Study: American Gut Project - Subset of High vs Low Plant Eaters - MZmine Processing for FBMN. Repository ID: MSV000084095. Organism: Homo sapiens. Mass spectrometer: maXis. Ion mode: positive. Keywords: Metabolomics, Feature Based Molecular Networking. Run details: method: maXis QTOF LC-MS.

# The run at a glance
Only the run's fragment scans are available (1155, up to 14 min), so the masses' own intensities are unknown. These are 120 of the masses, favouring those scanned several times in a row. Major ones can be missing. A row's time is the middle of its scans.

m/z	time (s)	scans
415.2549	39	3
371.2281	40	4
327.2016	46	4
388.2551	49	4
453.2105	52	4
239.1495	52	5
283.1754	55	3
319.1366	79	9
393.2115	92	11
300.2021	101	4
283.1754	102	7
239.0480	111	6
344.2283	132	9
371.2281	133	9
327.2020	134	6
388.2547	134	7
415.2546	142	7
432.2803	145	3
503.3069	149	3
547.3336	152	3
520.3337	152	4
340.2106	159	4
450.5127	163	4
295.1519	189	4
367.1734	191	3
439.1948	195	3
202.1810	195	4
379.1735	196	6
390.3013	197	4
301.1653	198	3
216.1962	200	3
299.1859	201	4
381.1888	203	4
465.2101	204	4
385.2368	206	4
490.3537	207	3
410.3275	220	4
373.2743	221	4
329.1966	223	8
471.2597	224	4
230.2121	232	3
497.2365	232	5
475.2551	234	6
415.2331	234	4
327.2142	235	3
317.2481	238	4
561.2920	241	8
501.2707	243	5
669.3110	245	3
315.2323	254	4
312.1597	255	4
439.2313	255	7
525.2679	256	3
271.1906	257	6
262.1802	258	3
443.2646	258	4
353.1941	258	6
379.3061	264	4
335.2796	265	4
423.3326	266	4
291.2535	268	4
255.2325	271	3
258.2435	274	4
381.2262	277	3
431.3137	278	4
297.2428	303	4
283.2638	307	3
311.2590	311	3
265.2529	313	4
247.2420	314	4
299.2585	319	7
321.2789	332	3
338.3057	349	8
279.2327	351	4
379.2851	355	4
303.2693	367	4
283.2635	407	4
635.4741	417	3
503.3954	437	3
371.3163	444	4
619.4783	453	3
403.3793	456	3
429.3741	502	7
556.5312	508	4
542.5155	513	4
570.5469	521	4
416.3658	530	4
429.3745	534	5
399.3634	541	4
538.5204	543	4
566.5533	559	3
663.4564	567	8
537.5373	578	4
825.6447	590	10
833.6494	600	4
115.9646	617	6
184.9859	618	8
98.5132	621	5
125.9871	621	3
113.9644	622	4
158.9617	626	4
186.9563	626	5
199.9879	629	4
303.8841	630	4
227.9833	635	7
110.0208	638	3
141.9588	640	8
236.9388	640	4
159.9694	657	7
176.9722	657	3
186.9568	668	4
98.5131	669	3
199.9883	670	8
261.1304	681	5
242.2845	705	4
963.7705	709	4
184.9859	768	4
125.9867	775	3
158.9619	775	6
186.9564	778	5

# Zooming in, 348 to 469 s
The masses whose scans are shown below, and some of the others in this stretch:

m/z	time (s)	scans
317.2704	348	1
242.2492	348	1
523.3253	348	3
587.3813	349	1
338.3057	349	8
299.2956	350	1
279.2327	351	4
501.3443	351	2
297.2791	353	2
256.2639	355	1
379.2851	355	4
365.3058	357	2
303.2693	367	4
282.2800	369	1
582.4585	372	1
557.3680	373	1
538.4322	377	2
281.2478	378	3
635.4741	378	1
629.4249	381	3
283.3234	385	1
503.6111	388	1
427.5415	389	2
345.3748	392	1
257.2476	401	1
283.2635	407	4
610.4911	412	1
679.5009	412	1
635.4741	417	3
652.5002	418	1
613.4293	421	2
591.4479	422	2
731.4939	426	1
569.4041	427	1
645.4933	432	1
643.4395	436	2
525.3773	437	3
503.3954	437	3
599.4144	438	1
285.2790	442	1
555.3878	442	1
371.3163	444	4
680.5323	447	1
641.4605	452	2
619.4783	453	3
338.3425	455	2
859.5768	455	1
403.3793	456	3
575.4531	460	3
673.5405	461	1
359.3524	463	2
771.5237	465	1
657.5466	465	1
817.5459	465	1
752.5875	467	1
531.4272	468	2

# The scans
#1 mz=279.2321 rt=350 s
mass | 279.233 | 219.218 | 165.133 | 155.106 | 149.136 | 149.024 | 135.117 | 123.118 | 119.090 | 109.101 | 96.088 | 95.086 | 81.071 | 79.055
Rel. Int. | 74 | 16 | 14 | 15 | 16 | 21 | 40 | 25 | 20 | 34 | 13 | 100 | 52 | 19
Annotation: Ion formula C18H31O2+; adduct and structure open. Confidence 1.00.
Peak formulas, by exact mass:
  m/z 279.233 C18H31O2+ (precursor)
  m/z 135.117 C10H15+
  m/z 123.118 C9H15+
  m/z 109.101 C8H13+
  m/z 95.086 C7H11+
  m/z 81.071 C6H9+
  m/z 79.055 C6H7+

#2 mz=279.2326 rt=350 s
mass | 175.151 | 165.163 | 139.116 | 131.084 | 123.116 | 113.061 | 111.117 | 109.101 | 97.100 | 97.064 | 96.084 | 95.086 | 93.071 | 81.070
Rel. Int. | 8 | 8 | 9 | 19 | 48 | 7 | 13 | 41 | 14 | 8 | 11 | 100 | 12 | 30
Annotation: C18H31O2+; most likely C18H30O2 as [M+H]+. No structure assigned. Confidence 0.77.
Peak formulas, by exact mass:
  m/z 111.117 C8H15+
  m/z 109.101 C8H13+
  m/z 95.086 C7H11+
  m/z 93.071 C7H9+
  m/z 81.070 C6H9+

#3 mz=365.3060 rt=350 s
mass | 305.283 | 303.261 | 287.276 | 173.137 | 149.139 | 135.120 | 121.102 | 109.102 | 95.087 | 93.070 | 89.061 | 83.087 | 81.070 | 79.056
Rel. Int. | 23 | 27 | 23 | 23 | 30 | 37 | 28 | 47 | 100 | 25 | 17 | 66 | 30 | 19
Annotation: Ion formula probably C23H41O3+.

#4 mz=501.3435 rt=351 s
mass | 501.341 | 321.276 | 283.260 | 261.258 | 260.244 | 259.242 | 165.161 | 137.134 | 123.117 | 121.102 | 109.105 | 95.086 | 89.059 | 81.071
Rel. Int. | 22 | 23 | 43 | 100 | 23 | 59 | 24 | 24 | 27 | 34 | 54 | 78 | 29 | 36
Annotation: Fragments with one fitting formula: 137.134 C10H17+, 123.117 C9H15+, 121.102 C9H13+, 95.086 C7H11+, 89.059 C4H9O2+. Possible markers: 89.059 (polyethylene glycol unit). Formula: undetermined. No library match.

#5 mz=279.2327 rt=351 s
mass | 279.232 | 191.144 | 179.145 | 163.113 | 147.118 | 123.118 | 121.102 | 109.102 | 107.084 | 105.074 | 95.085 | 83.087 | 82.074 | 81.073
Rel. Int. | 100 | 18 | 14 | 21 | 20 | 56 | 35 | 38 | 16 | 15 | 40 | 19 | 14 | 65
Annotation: Ion formula C18H31O2+; adduct and structure open.

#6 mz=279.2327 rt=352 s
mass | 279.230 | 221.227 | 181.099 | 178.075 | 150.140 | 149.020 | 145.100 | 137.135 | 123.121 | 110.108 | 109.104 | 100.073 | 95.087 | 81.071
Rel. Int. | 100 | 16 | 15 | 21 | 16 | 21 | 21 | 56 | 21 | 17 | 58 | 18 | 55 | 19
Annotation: Fragments with one fitting formula: 81.071 C6H9+. Formula: undetermined. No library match.

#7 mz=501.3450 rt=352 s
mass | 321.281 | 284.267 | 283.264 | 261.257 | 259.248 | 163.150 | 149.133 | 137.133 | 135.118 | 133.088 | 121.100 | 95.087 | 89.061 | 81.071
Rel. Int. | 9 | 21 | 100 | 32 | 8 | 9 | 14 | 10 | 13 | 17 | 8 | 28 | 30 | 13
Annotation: Fragments with one fitting formula: 149.133 C11H17+, 137.133 C10H17+, 135.118 C10H15+. Formula: undetermined. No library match.

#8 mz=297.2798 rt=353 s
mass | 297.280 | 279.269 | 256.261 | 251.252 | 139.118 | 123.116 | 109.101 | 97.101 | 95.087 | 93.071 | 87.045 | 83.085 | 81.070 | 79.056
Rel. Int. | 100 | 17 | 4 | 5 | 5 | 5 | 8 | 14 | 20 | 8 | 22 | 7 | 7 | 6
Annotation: Ion formula C19H37O2+; adduct and structure open. Confidence 0.99.
Peak formulas, by exact mass:
  m/z 297.280 C19H37O2+ (precursor)
  m/z 279.269 C19H35O+
  m/z 109.101 C8H13+
  m/z 97.101 C7H13+
  m/z 93.071 C7H9+
  m/z 87.045 C4H7O2+
  m/z 83.085 C6H11+
  m/z 81.070 C6H9+

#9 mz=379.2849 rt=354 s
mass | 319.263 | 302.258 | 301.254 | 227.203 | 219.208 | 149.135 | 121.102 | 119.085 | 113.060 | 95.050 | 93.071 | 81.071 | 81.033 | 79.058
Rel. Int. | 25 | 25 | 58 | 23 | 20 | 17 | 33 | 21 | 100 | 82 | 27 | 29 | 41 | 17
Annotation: C23H39O4+; most likely C23H38O4 as [M+H]+. No structure assigned. Confidence 0.84.
Peak formulas, by exact mass:
  m/z 319.263 C21H35O2+
  m/z 301.254 C21H33O+
  m/z 121.102 C9H13+
  m/z 119.085 C9H11+
  m/z 113.060 C6H9O2+
  m/z 95.050 C6H7O+
  m/z 81.071 C6H9+
  m/z 81.033 C5H5O+
Structure candidates for C23H38O4 [M+H]+, most likely first:
  Persenone A, CCCCCC=CCC=CCCCCCC=CC(=O)CC(O)COC(C)=O, p=0.51
  other, p=0.49

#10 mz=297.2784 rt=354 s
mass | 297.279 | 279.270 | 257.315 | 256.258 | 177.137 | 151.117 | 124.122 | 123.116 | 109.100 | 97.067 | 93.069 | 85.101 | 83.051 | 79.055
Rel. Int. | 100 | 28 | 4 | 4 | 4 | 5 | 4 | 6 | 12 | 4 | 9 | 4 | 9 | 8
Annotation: Ion formula probably C19H37O2+.

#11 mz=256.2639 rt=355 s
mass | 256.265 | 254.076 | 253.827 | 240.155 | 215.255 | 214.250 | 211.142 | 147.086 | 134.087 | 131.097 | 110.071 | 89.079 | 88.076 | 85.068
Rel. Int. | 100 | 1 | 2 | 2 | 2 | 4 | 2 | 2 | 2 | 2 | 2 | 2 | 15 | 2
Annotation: C16H34NO+; most likely C16H33NO as [M+H]+. No structure assigned.

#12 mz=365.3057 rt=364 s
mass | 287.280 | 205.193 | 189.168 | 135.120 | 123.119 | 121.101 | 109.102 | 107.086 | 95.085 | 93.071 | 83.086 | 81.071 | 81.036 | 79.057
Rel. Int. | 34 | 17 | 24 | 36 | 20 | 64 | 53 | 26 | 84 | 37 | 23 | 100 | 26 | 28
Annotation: Ion formula C23H41O3+; adduct and structure open. A better scan would help confirm this.

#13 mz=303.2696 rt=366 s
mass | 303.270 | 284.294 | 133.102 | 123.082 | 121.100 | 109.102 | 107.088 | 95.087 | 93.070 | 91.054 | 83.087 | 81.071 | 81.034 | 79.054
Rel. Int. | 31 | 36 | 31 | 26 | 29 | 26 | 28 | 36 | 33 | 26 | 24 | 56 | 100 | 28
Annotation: Ion formula C21H35O+; adduct and structure open. Confidence 1.00.
Peak formulas, by exact mass:
  m/z 303.270 C21H35O+ (precursor)
  m/z 133.102 C10H13+
  m/z 109.102 C8H13+
  m/z 95.087 C7H11+
  m/z 93.070 C7H9+
  m/z 91.054 C7H7+
  m/z 83.087 C6H11+
  m/z 81.071 C6H9+
  m/z 81.034 C5H5O+
  m/z 79.054 C6H7+
Structure candidates for C21H34O [M+H]+, most likely first:
  2-[(8Z,11Z)-heptadeca-8,11-dienyl]furan, CCCCCC=CCC=CCCCCCCCc1ccco1, p=0.11
  other, p=0.89

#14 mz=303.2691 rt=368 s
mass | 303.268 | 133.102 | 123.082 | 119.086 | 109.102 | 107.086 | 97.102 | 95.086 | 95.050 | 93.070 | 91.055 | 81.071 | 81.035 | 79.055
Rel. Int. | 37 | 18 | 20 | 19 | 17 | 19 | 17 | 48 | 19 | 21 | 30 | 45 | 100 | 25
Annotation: Ion formula C21H35O+; adduct and structure open. Confidence 1.00.
Peak formulas, by exact mass:
  m/z 303.268 C21H35O+ (precursor)
  m/z 133.102 C10H13+
  m/z 123.082 C8H11O+
  m/z 119.086 C9H11+
  m/z 109.102 C8H13+
  m/z 107.086 C8H11+
  m/z 97.102 C7H13+
  m/z 95.086 C7H11+
  m/z 95.050 C6H7O+
  m/z 93.070 C7H9+
  m/z 91.055 C7H7+
  m/z 81.071 C6H9+
  m/z 81.035 C5H5O+
  m/z 79.055 C6H7+
Structure candidates for C21H34O [M+H]+, most likely first:
  2-[(8Z,11Z)-heptadeca-8,11-dienyl]furan, CCCCCC=CCC=CCCCCCCCc1ccco1, p=0.11
  other, p=0.89

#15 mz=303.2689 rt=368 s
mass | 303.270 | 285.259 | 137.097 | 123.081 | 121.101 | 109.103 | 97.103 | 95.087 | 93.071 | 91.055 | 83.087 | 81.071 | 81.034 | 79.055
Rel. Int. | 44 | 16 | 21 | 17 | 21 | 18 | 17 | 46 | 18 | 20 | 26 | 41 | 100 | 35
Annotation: Ion formula C21H35O+; adduct and structure open. Confidence 1.00.
Peak formulas, by exact mass:
  m/z 303.270 C21H35O+ (precursor)
  m/z 285.259 C21H33+
  m/z 137.097 C9H13O+
  m/z 123.081 C8H11O+
  m/z 121.101 C9H13+
  m/z 95.087 C7H11+
  m/z 93.071 C7H9+
  m/z 91.055 C7H7+
  m/z 83.087 C6H11+
  m/z 81.071 C6H9+
  m/z 81.034 C5H5O+
  m/z 79.055 C6H7+
Structure candidates for C21H34O [M+H]+, most likely first:
  2-[(8Z,11Z)-heptadeca-8,11-dienyl]furan, CCCCCC=CCC=CCCCCCCCc1ccco1, p=0.11
  other, p=0.89

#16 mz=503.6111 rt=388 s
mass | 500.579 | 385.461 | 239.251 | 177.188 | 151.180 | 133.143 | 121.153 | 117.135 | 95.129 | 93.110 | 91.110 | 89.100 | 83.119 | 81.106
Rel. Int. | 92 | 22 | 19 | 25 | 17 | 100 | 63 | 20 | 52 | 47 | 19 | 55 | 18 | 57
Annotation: Formula: undetermined. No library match.

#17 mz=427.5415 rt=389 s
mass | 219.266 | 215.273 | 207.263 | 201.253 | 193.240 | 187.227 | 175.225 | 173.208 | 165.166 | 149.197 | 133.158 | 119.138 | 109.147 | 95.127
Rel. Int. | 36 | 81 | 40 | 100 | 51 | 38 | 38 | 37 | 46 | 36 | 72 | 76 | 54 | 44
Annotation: Formula: undetermined. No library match.

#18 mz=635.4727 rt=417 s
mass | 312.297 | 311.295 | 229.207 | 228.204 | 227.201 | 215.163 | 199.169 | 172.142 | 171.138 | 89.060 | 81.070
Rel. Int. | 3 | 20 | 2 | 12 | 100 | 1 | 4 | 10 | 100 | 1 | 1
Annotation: [M+H]+ of C34H66O10; a weak lead is CCCCCCCCCCCC(=O)OCCOCCOCCOCCOCCOCCOCCOC(=O)CCCCCCC or something close to it. Confidence 0.69.
Peak formulas, by exact mass:
  m/z 311.295 C20H39O2+
  m/z 227.201 C14H27O2+
  m/z 171.138 C10H19O2+

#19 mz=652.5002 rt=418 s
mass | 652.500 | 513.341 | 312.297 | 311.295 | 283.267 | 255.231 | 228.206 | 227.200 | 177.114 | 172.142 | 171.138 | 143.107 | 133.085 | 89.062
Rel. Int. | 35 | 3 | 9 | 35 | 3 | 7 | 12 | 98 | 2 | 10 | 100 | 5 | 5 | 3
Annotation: Comes out with scan 18, and together they fit one molecule, C34H66O10, as [M+H]+ there and [M+NH4]+ here. [M+NH4]+ of C34H66O10; a weak lead is CCCCCCCCCCCC(=O)OCCOCCOCCOCCOCCOCCOCCOC(=O)CCCCCCC or something close to it. Confidence 0.66. Class: Fatty Acyls.
Peak formulas, by exact mass:
  m/z 652.500 C34H70NO10+ (precursor)
  m/z 311.295 C20H39O2+
  m/z 227.200 C14H27O2+
  m/z 171.138 C10H19O2+
  m/z 143.107 C8H15O2+

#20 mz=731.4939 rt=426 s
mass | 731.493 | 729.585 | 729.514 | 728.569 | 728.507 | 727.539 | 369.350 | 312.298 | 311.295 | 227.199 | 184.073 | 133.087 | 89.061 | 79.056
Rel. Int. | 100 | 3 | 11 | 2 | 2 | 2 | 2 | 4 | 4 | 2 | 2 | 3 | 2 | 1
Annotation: Fragments with one fitting formula: 133.087 C6H13O3+. Possible markers: 133.087 (polyethylene glycol unit). Formula: undetermined. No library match.

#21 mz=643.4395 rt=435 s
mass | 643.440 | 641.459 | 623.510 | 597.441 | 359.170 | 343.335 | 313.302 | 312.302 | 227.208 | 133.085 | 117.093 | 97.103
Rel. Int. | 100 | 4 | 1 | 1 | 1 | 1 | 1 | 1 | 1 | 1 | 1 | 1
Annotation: Ion formula probably C33H64NaO10+. This ion alone may not settle the call.

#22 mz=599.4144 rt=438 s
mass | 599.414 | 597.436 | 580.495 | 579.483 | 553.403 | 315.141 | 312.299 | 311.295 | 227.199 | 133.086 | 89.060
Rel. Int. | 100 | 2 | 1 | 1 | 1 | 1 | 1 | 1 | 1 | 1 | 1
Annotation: Ion formula probably C31H60NaO9+. This ion alone may not settle the call.

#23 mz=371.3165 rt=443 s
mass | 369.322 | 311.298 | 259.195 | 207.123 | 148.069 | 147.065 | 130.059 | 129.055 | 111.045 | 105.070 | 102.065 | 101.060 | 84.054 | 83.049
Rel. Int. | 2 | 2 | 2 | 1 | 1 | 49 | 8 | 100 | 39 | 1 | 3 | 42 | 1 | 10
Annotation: [M+H]+ of C22H42O4. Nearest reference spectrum Di(2-ethylhexyl) adipate, C(CCC)C(CC)COC(=O)CCCCC(=O)OCC(CC)CCCC; the fit is partial, so an isomer is as likely. Class: Lipids and lipid-like molecules > Fatty Acyls.
Peak formulas, by exact mass:
  m/z 147.065 C6H11O4+
  m/z 129.055 C6H9O3+
  m/z 111.045 C6H7O2+
  m/z 101.060 C5H9O2+
  m/z 83.049 C5H7O+

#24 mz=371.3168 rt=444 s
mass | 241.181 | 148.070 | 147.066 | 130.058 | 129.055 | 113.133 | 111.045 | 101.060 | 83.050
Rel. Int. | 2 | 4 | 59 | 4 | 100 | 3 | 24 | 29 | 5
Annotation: C22H42O4, seen as [M+H]+. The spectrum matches Di(2-ethylhexyl) adipate, C(CC)CC(CC)COC(=O)CCCCC(=O)OCC(CC)CCCC (MSI level 2). A positional isomer or stereoisomer could give the same spectrum. Class: Lipids and lipid-like molecules / Fatty Acyls.
Peak formulas, by exact mass:
  m/z 241.181 C14H25O3+ from *C(=O)CCCCC(=O)OCC(CC)CCCC
  m/z 147.066 C6H11O4+
  m/z 129.055 C6H9O3+
  m/z 111.045 C6H7O2+
  m/z 101.060 C5H9O2+

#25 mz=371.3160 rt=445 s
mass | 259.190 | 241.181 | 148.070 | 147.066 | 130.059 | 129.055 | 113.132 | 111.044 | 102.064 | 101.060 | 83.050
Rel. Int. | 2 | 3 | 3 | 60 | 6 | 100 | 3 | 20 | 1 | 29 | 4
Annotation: C22H42O4, seen as [M+H]+. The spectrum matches Di(2-ethylhexyl) adipate, C(CC)CC(CC)COC(=O)CCCCC(=O)OCC(CC)CCCC (MSI level 2).
Peak formulas, by exact mass:
  m/z 259.190 C14H27O4+ from *OC(=O)CCCCC(=O)OCC(CC)CCCC
  m/z 241.181 C14H25O3+ from *C(=O)CCCCC(=O)OCC(CC)CCCC
  m/z 147.066 C6H11O4+
  m/z 129.055 C6H9O3+
  m/z 111.044 C6H7O2+
  m/z 101.060 C5H9O2+

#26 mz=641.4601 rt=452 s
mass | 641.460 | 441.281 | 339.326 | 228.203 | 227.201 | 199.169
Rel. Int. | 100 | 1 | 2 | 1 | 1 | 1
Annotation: [M+Na]+ of C34H66O9; a weak lead is CCCCCCCCCCCC(=O)OCCOCCOCCOCCOCCOCCOC(=O)CCCCCCCCC or something close to it. A better scan would help confirm this. Confidence 0.56.
Peak formulas, by exact mass:
  m/z 641.460 C34H66NaO9+ (precursor)
  m/z 339.326 C22H43O2+
  m/z 227.201 C14H27O2+
  m/z 199.169 C12H23O2+

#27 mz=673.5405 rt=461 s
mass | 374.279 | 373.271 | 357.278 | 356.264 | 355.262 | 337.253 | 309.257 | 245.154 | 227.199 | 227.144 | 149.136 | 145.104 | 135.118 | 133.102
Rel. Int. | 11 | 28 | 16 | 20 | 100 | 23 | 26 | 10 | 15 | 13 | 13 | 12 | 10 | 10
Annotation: Ion formula C42H73O6+; adduct and structure open. A better scan would help confirm this.

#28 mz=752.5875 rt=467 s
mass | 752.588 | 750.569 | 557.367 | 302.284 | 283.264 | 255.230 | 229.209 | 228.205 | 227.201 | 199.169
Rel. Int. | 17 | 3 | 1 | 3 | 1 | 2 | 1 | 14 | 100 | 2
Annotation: [M+NH4]+ of C40H78O11; probably CCCCCCCCCCCC(=O)OCCOCCOCCOCCOCCOCCOCCOCCOC(=O)CCCCCCCCCCC or a near isomer. Confidence 0.79. Class: Glycerolipids.
Peak formulas, by exact mass:
  m/z 752.588 C40H82NO11+ (precursor)
  m/z 227.201 C14H27O2+

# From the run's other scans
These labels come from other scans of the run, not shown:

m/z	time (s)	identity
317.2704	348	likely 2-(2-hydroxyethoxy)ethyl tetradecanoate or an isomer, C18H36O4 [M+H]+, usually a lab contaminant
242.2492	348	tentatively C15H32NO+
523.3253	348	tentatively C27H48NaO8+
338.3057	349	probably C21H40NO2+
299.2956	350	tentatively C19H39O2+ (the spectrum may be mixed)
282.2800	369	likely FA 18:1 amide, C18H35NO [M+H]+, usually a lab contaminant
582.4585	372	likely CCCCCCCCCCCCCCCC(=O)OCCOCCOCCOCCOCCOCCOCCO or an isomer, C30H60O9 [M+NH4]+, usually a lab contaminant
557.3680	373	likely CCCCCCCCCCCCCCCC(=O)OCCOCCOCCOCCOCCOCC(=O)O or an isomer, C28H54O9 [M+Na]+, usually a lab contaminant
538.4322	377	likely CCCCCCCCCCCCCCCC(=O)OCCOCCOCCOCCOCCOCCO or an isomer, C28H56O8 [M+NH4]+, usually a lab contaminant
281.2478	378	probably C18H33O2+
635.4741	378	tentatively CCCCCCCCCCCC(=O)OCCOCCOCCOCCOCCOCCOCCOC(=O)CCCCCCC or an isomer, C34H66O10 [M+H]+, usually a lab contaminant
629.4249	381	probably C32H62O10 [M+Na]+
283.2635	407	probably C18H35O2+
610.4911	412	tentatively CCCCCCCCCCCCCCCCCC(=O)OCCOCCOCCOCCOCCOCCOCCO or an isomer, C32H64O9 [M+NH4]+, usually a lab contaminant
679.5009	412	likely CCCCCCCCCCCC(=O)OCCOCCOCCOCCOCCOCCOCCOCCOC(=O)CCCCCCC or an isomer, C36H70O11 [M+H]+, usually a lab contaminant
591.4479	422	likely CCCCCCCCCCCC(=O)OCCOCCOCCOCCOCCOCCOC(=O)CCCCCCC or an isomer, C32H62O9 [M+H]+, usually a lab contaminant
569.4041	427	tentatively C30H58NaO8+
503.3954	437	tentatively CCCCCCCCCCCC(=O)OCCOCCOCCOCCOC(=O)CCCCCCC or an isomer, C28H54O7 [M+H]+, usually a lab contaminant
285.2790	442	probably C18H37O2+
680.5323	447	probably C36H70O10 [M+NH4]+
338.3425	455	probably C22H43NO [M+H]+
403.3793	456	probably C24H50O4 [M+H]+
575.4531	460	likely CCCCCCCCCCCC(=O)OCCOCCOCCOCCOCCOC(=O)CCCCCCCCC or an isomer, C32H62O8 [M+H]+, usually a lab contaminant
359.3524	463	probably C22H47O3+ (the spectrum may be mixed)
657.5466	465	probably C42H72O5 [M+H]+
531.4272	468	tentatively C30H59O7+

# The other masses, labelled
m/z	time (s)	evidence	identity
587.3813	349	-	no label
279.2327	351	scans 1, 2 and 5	probably C18H30O2 [M+H]+
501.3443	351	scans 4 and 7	no label
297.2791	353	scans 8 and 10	C19H37O2+
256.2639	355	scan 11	probably C16H33NO [M+H]+
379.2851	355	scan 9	probably C23H38O4 [M+H]+
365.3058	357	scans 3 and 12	tentatively C23H41O3+
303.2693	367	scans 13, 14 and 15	C21H35O+
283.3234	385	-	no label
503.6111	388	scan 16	no label
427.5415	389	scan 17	no label
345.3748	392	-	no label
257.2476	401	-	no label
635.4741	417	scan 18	tentatively CCCCCCCCCCCC(=O)OCCOCCOCCOCCOCCOCCOCCOC(=O)CCCCCCC or an isomer, C34H66O10 [M+H]+, usually a lab contaminant
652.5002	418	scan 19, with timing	probably [M+NH4]+ of the molecule that gives 635.4741 (C34H66O10), usually a lab contaminant
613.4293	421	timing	probably [M+Na]+ of the molecule that gives 591.4479 (C32H62O9), usually a lab contaminant
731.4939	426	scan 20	no label
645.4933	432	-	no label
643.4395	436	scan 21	tentatively C33H64NaO10+
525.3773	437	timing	probably [M+Na]+ of the molecule that gives 503.3954 (tentatively CCCCCCCCCCCC(=O)OCCOCCOCCOCCOC(=O)CCCCCCC or an isomer), usually a lab contaminant
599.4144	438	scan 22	tentatively C31H60NaO9+
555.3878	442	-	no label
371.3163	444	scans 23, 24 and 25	putatively Di(2-ethylhexyl) adipate, C22H42O4 [M+H]+, usually a lab contaminant
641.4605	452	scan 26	tentatively CCCCCCCCCCCC(=O)OCCOCCOCCOCCOCCOCCOC(=O)CCCCCCCCC or an isomer, C34H66O9 [M+Na]+, usually a lab contaminant
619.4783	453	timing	probably [M+H]+ of the molecule that gives 641.4605 (C34H66O9), usually a lab contaminant
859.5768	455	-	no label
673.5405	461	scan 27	probably C42H73O6+
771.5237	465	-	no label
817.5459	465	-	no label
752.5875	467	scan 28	likely CCCCCCCCCCCC(=O)OCCOCCOCCOCCOCCOCCOCCOCCOC(=O)CCCCCCCCCCC or an isomer, C40H78O11 [M+NH4]+, usually a lab contaminant

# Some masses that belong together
- At 417 s, 2 masses probably come from one molecule, tentatively CCCCCCCCCCCC(=O)OCCOCCOCCOCCOCCOCCOCCOC(=O)CCCCCCC or an isomer (C34H66O10), usually a lab contaminant: 635.4741 [M+H]+ and 652.5002 [M+NH4]+.
- At 422 s, 2 masses probably come from one molecule, likely CCCCCCCCCCCC(=O)OCCOCCOCCOCCOCCOCCOC(=O)CCCCCCC or an isomer (C32H62O9), usually a lab contaminant: 591.4479 [M+H]+ and 613.4293 [M+Na]+.
- At 437 s, 2 masses probably come from one molecule, tentatively CCCCCCCCCCCC(=O)OCCOCCOCCOCCOC(=O)CCCCCCC or an isomer (C28H54O7), usually a lab contaminant: 503.3954 [M+H]+ and 525.3773 [M+Na]+.
- At 452 s, 2 masses probably come from one molecule, tentatively CCCCCCCCCCCC(=O)OCCOCCOCCOCCOCCOCCOC(=O)CCCCCCCCC or an isomer (C34H66O9), usually a lab contaminant: 641.4605 [M+Na]+ and 619.4783 [M+H]+.